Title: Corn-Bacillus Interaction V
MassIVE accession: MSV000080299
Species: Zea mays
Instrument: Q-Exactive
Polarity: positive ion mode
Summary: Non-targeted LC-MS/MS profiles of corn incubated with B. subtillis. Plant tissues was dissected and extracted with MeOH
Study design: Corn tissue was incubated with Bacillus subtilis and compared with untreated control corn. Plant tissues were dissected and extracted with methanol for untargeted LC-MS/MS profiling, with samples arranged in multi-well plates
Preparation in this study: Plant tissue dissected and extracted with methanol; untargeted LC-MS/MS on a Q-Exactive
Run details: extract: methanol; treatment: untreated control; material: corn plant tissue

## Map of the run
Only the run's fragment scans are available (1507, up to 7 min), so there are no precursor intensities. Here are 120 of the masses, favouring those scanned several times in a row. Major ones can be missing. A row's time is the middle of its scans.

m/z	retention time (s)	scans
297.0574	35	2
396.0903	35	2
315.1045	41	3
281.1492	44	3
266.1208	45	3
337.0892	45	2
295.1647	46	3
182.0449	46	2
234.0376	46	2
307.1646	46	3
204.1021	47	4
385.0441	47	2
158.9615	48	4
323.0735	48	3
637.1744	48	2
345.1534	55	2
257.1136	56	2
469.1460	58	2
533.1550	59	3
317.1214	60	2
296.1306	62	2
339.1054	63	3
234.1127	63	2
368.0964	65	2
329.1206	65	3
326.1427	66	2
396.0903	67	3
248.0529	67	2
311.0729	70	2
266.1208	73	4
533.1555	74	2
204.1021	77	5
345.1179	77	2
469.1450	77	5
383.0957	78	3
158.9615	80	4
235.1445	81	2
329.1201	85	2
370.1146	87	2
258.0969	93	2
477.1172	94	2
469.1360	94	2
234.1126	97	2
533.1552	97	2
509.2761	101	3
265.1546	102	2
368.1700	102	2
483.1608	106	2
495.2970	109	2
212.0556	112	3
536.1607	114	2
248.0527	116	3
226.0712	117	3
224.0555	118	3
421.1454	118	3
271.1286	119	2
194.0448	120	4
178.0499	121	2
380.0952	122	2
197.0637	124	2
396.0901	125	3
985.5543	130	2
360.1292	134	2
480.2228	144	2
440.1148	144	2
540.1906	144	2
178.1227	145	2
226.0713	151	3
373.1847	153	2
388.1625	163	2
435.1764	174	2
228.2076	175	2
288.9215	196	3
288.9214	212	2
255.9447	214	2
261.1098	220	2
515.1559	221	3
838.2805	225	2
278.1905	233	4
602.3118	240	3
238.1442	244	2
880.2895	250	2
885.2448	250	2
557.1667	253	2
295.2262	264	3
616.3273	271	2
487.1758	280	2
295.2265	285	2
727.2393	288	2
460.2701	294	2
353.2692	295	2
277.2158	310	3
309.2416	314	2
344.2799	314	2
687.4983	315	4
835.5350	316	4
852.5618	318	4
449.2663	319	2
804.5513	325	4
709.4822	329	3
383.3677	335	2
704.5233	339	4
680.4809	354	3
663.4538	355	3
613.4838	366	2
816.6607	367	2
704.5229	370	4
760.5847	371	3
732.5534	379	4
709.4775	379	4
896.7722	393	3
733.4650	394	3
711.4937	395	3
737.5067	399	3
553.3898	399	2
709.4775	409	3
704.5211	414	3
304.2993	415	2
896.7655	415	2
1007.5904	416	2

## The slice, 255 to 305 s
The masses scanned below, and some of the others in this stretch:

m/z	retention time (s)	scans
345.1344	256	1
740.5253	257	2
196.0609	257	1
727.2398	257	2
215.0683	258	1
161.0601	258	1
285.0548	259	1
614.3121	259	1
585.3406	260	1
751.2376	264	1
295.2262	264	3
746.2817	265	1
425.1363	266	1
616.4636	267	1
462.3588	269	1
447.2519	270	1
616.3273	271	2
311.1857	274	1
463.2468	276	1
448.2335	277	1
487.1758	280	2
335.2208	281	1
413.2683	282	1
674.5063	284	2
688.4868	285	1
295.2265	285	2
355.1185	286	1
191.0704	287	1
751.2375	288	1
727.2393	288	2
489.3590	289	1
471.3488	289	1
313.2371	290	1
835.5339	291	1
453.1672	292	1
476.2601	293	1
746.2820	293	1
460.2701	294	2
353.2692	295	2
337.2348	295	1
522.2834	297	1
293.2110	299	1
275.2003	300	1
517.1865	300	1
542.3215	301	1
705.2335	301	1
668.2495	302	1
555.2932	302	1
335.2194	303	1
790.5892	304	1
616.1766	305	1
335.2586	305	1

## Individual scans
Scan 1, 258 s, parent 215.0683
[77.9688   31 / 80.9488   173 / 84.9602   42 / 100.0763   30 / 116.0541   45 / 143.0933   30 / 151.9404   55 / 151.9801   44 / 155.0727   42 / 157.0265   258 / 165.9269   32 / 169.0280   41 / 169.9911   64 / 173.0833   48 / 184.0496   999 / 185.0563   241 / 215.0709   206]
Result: The ion is C11H12NaO3+. This ion alone may not settle the call.
Annotated peaks:
- 157.0265 C8H6NaO2+ (loss of C3H6O)
- 184.0496 C10H9NaO2+•

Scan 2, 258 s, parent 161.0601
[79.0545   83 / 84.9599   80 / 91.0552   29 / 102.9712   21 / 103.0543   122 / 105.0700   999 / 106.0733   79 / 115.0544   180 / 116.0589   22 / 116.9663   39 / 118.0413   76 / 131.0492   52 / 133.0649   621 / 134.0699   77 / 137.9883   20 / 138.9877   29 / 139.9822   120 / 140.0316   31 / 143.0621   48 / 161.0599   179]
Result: The ion is C10H9O2+. May be an in-source fragment.
Annotated peaks:
- 79.0545 C6H7+ (loss of C4H2O2)
- 103.0543 C8H7+ (loss of C2H2O2)
- 105.0700 C8H9+ (loss of C2O2)
- 115.0544 C9H7+ (loss of CH2O2)
- 131.0492 C9H7O+ (loss of CH2O)
- 133.0649 C9H9O+ (loss of CO)
- 161.0599 C10H9O2+ (precursor)

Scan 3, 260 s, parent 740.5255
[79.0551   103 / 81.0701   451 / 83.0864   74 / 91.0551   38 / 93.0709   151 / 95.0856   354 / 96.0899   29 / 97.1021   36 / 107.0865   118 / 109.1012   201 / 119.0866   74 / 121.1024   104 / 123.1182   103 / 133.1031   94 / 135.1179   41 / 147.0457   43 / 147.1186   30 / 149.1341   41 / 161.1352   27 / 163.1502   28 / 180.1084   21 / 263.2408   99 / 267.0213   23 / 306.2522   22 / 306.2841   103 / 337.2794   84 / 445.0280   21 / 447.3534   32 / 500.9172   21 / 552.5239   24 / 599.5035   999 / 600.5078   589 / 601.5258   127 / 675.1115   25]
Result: Lipid: PE 36:4 (C41H74NO8P, [M+H]+).
Annotated peaks:
- 79.0551 C6H7+
- 81.0701 C6H9+
- 83.0864 C6H11+
- 93.0709 C7H9+
- 95.0856 C7H11+
- 107.0865 C8H11+
- 109.1012 C8H13+
- 599.5035 C39H67O4+

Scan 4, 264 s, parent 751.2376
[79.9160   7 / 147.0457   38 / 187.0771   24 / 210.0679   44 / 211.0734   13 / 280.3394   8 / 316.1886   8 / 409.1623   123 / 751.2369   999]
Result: Ion C40H40NaO13+, likely [M+Na]+ of C40H40O13; structure open. This ion alone may not settle the call.
Annotated peaks:
- 210.0679 C14H10O2+•
- 409.1623 C22H26NaO6+
- 751.2369 C40H40NaO13+ (precursor)

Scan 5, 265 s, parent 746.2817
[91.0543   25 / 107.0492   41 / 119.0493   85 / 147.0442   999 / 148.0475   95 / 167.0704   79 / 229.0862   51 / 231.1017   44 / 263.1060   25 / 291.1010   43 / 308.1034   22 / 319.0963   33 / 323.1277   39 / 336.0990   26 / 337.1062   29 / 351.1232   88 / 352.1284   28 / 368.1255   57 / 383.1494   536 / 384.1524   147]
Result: Elutes with scan 4, and together they fit one molecule, C40H40O13, as [M+Na]+ there and [M+NH4]+ here. That would make the ion C40H44NO13+.
Annotated peaks:
- 107.0492 C7H7O+
- 119.0493 C8H7O+
- 147.0442 C9H7O2+
- 167.0704 C9H11O3+
- 229.0862 C14H13O3+
- 231.1017 C14H15O3+
- 291.1010 C19H15O3+
- 351.1232 C21H19O5+
- 383.1494 C22H23O6+

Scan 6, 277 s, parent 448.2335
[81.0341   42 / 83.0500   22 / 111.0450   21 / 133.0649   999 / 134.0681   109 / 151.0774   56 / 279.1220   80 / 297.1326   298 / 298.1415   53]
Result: Ion C24H34NO7+, likely [M+NH4]+ of C24H30O7; structure open.
Annotated peaks:
- 81.0341 C5H5O+
- 133.0649 C9H9O+
- 279.1220 C15H19O5+
- 297.1326 C15H21O6+

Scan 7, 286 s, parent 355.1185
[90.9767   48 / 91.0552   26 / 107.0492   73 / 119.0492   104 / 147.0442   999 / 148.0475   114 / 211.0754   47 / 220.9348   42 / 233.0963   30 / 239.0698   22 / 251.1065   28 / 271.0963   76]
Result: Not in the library, but it fragments like Bisdemethoxycurcumin (O=C(C=Cc1ccc(O)cc1)CC(=O)C=Cc1ccc(O)cc1) offset by +46.0055 = +CH2O2. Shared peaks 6, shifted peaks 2. Likely C20H18O6, observed as [M+H]+. The formula is firmer than the structure.
Annotated peaks:
- 91.0552 C7H7+
- 107.0492 C7H7O+
- 119.0492 C8H7O+
- 147.0442 C9H7O2+
- 271.0963 C16H15O4+ (loss of C4H4O2)

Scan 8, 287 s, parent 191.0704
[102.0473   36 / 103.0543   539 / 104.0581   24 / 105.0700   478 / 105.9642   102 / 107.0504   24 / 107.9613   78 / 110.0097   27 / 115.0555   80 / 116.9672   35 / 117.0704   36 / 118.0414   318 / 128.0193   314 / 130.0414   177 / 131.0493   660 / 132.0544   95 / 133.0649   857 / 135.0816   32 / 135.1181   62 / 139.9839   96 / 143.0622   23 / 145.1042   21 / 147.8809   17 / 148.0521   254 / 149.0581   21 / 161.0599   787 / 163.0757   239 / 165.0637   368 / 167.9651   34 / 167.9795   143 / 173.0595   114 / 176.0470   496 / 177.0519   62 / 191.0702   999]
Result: The ion is C11H11O3+.
Annotated peaks:
- 103.0543 C8H7+ (loss of C3H4O3)
- 105.0700 C8H9+ (loss of C3H2O3)
- 117.0704 C9H9+ (loss of C2H2O3)
- 118.0414 C8H6O+•
- 130.0414 C9H6O+•
- 131.0493 C9H7O+ (loss of C2H4O2)
- 133.0649 C9H9O+ (loss of C2H2O2)
- 148.0521 C9H8O2+•
- 161.0599 C10H9O2+ (loss of CH2O)
- 163.0757 C10H11O2+ (loss of CO)
- 173.0595 C11H9O2+ (loss of H2O)
- 176.0470 C10H8O3+•
- 191.0702 C11H11O3+ (precursor)

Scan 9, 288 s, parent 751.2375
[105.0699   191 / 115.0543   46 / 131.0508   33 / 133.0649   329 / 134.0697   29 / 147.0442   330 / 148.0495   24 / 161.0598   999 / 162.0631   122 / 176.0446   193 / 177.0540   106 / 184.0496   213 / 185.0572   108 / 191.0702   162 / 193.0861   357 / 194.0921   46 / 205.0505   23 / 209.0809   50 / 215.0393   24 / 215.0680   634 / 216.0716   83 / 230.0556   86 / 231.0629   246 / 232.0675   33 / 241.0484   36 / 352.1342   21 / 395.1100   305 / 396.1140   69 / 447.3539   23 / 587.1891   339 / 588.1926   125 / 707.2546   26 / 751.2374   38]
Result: Ion C40H40NaO13+, likely [M+Na]+ of C40H40O13; structure open.
Annotated peaks:
- 105.0699 C8H9+
- 115.0543 C9H7+
- 133.0649 C9H9O+
- 147.0442 C9H7O2+
- 161.0598 C10H9O2+
- 176.0446 C8H9NaO3+•
- 177.0540 C10H9O3+
- 184.0496 C10H9NaO2+•
- 185.0572 C10H10NaO2+
- 191.0702 C11H11O3+
- 193.0861 C11H13O3+
- 209.0809 C11H13O4+
- 215.0680 C11H12NaO3+
- 231.0629 C11H12NaO4+
- 395.1100 C20H20NaO7+
- 751.2374 C40H40NaO13+ (precursor)

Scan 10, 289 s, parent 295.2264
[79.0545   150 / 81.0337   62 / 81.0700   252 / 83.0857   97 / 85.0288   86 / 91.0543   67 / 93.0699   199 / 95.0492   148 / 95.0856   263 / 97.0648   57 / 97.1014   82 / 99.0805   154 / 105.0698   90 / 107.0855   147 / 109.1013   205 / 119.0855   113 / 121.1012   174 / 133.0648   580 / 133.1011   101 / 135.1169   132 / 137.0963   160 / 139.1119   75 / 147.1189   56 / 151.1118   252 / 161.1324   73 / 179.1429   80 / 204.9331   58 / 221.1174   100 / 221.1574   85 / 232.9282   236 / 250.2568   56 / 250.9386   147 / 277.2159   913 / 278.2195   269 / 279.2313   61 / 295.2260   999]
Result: The ion is C18H31O3+.
Annotated peaks:
- 79.0545 C6H7+
- 81.0337 C5H5O+
- 81.0700 C6H9+
- 83.0857 C6H11+
- 85.0288 C4H5O2+
- 91.0543 C7H7+
- 93.0699 C7H9+
- 95.0492 C6H7O+
- 95.0856 C7H11+
- 97.0648 C6H9O+
- 97.1014 C7H13+
- 99.0805 C6H11O+
- 105.0698 C8H9+
- 107.0855 C8H11+
- 109.1013 C8H13+
- 119.0855 C9H11+
- 121.1012 C9H13+
- 133.0648 C9H9O+
- 133.1011 C10H13+
- 135.1169 C10H15+
- 137.0963 C9H13O+
- 139.1119 C9H15O+
- 151.1118 C10H15O+
- 161.1324 C12H17+
- 179.1429 C12H19O+
- 277.2159 C18H29O2+ (loss of H2O)
- 295.2260 C18H31O3+ (precursor)

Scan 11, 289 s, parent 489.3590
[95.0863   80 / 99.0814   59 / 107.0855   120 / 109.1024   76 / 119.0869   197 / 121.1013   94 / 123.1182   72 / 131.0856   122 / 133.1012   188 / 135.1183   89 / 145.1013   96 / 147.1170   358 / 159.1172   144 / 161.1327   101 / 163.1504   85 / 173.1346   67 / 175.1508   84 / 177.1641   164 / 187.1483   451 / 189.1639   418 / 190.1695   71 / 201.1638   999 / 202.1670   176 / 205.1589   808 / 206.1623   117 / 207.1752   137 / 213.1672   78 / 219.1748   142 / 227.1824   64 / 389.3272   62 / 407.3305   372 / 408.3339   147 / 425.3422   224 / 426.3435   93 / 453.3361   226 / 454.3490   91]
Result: [M+H]+ of C30H48O5. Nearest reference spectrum euscaphic acid, C12=CCC3C4(C)CC(O)C(O)C(C)(C)C4CCC3(C)C1(C)CCC1(C(=O)O)CCC(C)C(C)(O)C21; the fit is partial, so an isomer is as likely. The spectrum does not separate it from arjunic acid (CC1(C)CCC2(C(=O)O)CCC3(C)C(=CCC4C5(C)CC(O)C(O)C(C)(C)C5CCC43C)C2C1O).
Annotated peaks:
- 107.0855 C8H11+
- 121.1013 C9H13+
- 131.0856 C10H11+
- 133.1012 C10H13+
- 145.1013 C11H13+
- 147.1170 C11H15+
- 159.1172 C12H15+
- 161.1327 C12H17+
- 177.1641 C13H21+
- 187.1483 C14H19+
- 189.1639 C14H21+
- 201.1638 C15H21+
- 205.1589 C14H21O+
- 207.1752 C14H23O+
- 219.1748 C15H23O+
- 407.3305 C29H43O+
- 425.3422 C29H45O2+ (loss of CH2O2 + H2O)

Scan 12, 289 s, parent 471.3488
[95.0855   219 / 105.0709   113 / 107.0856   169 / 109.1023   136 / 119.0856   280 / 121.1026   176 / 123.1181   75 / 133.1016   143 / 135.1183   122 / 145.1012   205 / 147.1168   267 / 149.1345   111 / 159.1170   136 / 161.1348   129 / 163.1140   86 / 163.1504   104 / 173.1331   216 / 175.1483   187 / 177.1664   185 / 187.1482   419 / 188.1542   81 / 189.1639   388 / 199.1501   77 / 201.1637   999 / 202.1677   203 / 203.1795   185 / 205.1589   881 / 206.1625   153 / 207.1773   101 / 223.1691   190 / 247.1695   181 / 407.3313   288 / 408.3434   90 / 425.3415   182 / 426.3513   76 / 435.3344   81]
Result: Appears at about the same time as scan 11, and together they fit one molecule, C30H48O5, as [M+H]+ there and [M+H-H2O]+ here. That would make the ion C30H47O4+.
Annotated peaks:
- 95.0855 C7H11+
- 105.0709 C8H9+
- 107.0856 C8H11+
- 119.0856 C9H11+
- 133.1016 C10H13+
- 145.1012 C11H13+
- 147.1168 C11H15+
- 159.1170 C12H15+
- 173.1331 C13H17+
- 175.1483 C13H19+
- 187.1482 C14H19+
- 189.1639 C14H21+
- 201.1637 C15H21+
- 203.1795 C15H23+
- 205.1589 C14H21O+
- 223.1691 C14H23O2+
- 247.1695 C16H23O2+
- 407.3313 C29H43O+ (loss of CH2O2 + H2O)
- 425.3415 C29H45O2+ (loss of CH2O2)

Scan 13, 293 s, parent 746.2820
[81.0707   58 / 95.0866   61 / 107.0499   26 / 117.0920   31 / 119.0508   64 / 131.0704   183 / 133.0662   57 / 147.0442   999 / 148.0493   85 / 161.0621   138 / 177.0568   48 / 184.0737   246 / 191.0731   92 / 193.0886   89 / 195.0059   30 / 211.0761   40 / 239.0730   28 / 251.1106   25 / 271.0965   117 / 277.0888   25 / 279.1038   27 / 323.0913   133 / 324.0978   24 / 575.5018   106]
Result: Ion C40H44NO13+, likely [M+NH4]+ of C40H40O13; structure open.
Candidates for C40H40O13 [M+NH4]+, with the chance of each:
- COc1cc(C=CC(=O)OCC(Oc2c(OC)cc(C=CCOC(=O)C=Cc3ccc(O)cc3)cc2OC)C(O)c2ccc(O)c(OC)c2)ccc1O (in silico): 0.07
- COc1cc(C=CC(=O)OCC=Cc2cc(OC)c(OC(COC(=O)C=Cc3ccc(O)cc3)C(O)c3ccc(O)c(OC)c3)c(OC)c2)ccc1O (in silico): 0.03
- not listed: 0.90
Annotated peaks:
- 81.0707 C6H9+
- 131.0704 C6H11O3+
- 147.0442 C9H7O2+
- 271.0965 C16H15O4+
- 323.0913 C19H15O5+

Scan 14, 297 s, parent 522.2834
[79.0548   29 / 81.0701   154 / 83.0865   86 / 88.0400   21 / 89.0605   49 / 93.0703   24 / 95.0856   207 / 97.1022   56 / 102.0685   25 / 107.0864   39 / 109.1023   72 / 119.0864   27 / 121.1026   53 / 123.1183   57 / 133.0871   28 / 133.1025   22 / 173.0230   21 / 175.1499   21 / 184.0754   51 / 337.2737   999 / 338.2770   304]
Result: The ion is C24H45NO9P+. Likely class: Glycerophospholipids.
Annotated peaks:
- 81.0701 C6H9+
- 83.0865 C6H11+
- 89.0605 C4H9O2+
- 95.0856 C7H11+
- 97.1022 C7H13+
- 184.0754 C12H10NO+
- 337.2737 C21H37O3+

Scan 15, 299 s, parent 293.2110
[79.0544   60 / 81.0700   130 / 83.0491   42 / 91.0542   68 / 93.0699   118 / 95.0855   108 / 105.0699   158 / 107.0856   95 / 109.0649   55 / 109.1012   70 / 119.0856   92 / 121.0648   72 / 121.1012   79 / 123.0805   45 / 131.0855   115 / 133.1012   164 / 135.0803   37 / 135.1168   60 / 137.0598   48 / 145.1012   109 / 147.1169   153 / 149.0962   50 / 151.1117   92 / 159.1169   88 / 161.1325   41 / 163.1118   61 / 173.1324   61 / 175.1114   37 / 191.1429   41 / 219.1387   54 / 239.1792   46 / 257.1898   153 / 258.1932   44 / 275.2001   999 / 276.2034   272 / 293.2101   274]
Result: Ion C18H29O3+, likely [M+H]+ of C18H28O3; structure open.
Candidates for C18H28O3 [M+H]+, with the chance of each:
- 10-OPDA, CCC=CCC1C=CC(=O)C1CCCCCCCC(=O)O: 0.11
- 8-[3-oxo-2-[(E)-pent-2-enyl]cyclopenten-1-yl]octanoic acid, CCC=CCC1=C(CCCCCCCC(=O)O)CCC1=O: 0.11
- not listed: 0.78
Annotated peaks:
- 79.0544 C6H7+
- 81.0700 C6H9+
- 83.0491 C5H7O+
- 91.0542 C7H7+
- 93.0699 C7H9+
- 95.0855 C7H11+
- 105.0699 C8H9+
- 107.0856 C8H11+
- 109.0649 C7H9O+
- 109.1012 C8H13+
- 119.0856 C9H11+
- 121.0648 C8H9O+
- 121.1012 C9H13+
- 123.0805 C8H11O+
- 131.0855 C10H11+
- 133.1012 C10H13+
- 135.1168 C10H15+
- 137.0598 C8H9O2+
- 145.1012 C11H13+
- 147.1169 C11H15+
- 149.0962 C10H13O+
- 151.1117 C10H15O+
- 159.1169 C12H15+
- 161.1325 C12H17+
- 163.1118 C11H15O+
- 173.1324 C13H17+
- 191.1429 C13H19O+
- 219.1387 C14H19O2+ (loss of C4H10O)
- 239.1792 C18H23+ (loss of 3 H2O)
- 257.1898 C18H25O+ (loss of 2 H2O)
- 275.2001 C18H27O2+ (loss of H2O)
- 293.2101 C18H29O3+ (precursor)

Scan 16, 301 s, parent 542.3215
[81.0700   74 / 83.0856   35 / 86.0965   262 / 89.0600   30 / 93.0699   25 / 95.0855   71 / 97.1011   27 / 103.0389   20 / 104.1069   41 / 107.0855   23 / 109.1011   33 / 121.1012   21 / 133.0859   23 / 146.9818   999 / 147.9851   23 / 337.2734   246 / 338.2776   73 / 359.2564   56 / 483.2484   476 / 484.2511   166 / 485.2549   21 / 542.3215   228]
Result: Ion C26H50NNaO7P+, likely [M+Na]+ of C26H50NO7P; structure open. Likely class: Glycerophospholipids.
Annotated peaks:
- 81.0700 C6H9+
- 86.0965 C5H12N+
- 95.0855 C7H11+
- 104.1069 C5H14NO+
- 146.9818 C2H5NaO4P+
- 337.2734 C21H37O3+
- 483.2484 C23H41NaO7P+ (loss of C3H9N)
- 542.3215 C26H50NNaO7P+ (precursor)

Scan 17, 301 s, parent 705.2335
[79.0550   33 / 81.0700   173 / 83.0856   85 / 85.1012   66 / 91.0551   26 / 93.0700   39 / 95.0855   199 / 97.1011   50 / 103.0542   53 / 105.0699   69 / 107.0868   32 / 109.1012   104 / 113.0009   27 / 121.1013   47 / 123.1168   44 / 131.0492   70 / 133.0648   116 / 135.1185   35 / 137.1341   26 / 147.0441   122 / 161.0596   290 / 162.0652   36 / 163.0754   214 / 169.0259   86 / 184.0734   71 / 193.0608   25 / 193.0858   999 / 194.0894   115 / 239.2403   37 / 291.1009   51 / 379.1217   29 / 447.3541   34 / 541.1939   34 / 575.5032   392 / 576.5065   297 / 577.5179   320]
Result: Ion C39H38NaO11+, likely [M+Na]+ of C39H38O11; structure open.
Annotated peaks:
- 81.0700 C6H9+
- 83.0856 C6H11+
- 85.1012 C6H13+
- 95.0855 C7H11+
- 97.1011 C7H13+
- 103.0542 C8H7+
- 105.0699 C8H9+
- 109.1012 C8H13+
- 121.1013 C9H13+
- 123.1168 C9H15+
- 131.0492 C9H7O+
- 133.0648 C9H9O+
- 147.0441 C9H7O2+
- 161.0596 C10H9O2+
- 163.0754 C10H11O2+
- 169.0259 C9H6NaO2+
- 193.0858 C11H13O3+
- 291.1009 C19H15O3+

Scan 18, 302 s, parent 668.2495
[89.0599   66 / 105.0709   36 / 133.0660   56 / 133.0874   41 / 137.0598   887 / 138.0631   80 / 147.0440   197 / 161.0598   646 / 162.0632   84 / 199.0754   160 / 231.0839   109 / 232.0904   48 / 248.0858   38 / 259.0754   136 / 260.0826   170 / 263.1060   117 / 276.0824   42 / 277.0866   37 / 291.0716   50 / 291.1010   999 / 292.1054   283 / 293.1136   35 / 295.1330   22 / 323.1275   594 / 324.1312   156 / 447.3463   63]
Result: Ion C38H38NO10+, likely [M+NH4]+ of C38H34O10; structure open. Likely class: 2-arylbenzofuran flavonoids.
Candidates for C38H34O10 [M+NH4]+, with the chance of each:
- COc1cc(C2Oc3c(OC)cc(C=CCOC(=O)C=Cc4ccc(O)cc4)cc3C2COC(=O)C=Cc2ccc(O)cc2)ccc1O (in silico): 0.16
- COc1cc(C2Oc3c(ccc(C=CCOC(=O)C=Cc4ccc(O)cc4)c3OC)C2COC(=O)C=Cc2ccc(O)cc2)ccc1O (in silico): 0.03
- not listed: 0.81
Annotated peaks:
- 137.0598 C8H9O2+
- 147.0440 C9H7O2+
- 161.0598 C10H9O2+
- 199.0754 C13H11O2+
- 259.0754 C18H11O2+
- 260.0826 C18H12O2+•
- 263.1060 C18H15O2+
- 291.0716 C11H15O9+
- 291.1010 C19H15O3+
- 323.1275 C20H19O4+

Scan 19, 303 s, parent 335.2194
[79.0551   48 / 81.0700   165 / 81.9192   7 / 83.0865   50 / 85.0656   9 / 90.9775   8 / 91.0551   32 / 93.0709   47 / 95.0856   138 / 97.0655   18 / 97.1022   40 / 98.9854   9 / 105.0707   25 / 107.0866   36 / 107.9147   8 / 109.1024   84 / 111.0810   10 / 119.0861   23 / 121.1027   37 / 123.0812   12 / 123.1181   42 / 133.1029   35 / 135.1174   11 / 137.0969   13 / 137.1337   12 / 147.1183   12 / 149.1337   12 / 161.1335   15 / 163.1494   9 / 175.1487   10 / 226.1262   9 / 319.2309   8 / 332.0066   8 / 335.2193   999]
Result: The ion is C18H32NaO4+. This ion alone may not settle the call.
Annotated peaks:
- 79.0551 C6H7+
- 81.0700 C6H9+
- 83.0865 C6H11+
- 85.0656 C5H9O+
- 91.0551 C7H7+
- 95.0856 C7H11+
- 97.0655 C6H9O+
- 97.1022 C7H13+
- 105.0707 C8H9+
- 111.0810 C7H11O+
- 119.0861 C9H11+
- 123.0812 C8H11O+
- 135.1174 C10H15+
- 137.0969 C9H13O+
- 161.1335 C12H17+
- 175.1487 C13H19+
- 335.2193 C18H32NaO4+ (precursor)

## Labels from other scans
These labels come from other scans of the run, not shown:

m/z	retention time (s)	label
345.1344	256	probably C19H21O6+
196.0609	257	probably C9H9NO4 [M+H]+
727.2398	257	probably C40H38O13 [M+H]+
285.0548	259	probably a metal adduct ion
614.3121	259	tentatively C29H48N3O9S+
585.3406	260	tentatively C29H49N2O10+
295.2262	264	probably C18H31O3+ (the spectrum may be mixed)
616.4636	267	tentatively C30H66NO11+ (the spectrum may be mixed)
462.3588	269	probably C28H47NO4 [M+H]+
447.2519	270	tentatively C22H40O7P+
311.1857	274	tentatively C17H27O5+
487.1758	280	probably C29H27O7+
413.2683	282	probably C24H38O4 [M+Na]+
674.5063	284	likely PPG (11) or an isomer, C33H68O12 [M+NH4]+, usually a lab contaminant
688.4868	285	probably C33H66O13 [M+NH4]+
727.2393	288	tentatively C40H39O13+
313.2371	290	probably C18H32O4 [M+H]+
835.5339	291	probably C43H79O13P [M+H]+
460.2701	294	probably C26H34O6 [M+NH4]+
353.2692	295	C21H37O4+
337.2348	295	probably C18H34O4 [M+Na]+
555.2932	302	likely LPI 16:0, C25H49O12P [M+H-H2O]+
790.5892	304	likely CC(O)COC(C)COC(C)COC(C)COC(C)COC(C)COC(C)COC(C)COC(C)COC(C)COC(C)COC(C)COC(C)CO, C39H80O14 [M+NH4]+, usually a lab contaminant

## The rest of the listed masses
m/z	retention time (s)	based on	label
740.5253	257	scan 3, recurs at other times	PE 36:4, C41H74NO8P [M+H]+ (perhaps background, or a peak's tail)
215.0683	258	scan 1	probably C11H12NaO3+
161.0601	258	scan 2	C10H9O2+
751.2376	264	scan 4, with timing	probably [M+Na]+ of the molecule that gives 746.2817 (C40H40O13)
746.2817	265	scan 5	probably C40H40O13 [M+NH4]+
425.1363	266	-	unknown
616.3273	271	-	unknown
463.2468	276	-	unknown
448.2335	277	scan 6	probably C24H30O7 [M+NH4]+
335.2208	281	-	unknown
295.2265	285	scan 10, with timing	probably [M+H-H2O]+ of the molecule that gives 313.2371 (C18H32O4)
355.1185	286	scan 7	probably C20H18O6 [M+H]+
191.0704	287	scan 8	C11H11O3+
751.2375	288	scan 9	probably C40H40O13 [M+Na]+
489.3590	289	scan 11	tentatively euscaphic acid or an isomer, C30H48O5 [M+H]+
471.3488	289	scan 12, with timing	probably [M+H-H2O]+ of the molecule that gives 489.3590 (tentatively euscaphic acid or an isomer)
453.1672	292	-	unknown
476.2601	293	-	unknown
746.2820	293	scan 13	probably C40H40O13 [M+NH4]+
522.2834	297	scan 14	C24H45NO9P+
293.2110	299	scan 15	probably C18H28O3 [M+H]+
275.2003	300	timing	probably [M+H-H2O]+ of the molecule that gives 293.2110 (C18H28O3)
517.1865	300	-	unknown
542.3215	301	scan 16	probably C26H50NO7P [M+Na]+
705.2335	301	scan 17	probably C39H38O11 [M+Na]+
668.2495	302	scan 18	probably C38H34O10 [M+NH4]+
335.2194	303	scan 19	probably C18H32NaO4+
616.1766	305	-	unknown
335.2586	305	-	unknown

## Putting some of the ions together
- At 265 s, 2 masses probably come from one molecule, C40H40O13: 746.2817 [M+NH4]+ and 751.2376 [M+Na]+.
- At 289 s, 2 masses probably come from one molecule, tentatively euscaphic acid or an isomer (C30H48O5): 489.3590 [M+H]+ and 471.3488 [M+H-H2O]+.
- At 290 s, 2 masses probably come from one molecule, C18H32O4: 313.2371 [M+H]+ and 295.2265 [M+H-H2O]+.
- At 299 s, 2 masses probably come from one molecule, C18H28O3: 293.2110 [M+H]+ and 275.2003 [M+H-H2O]+.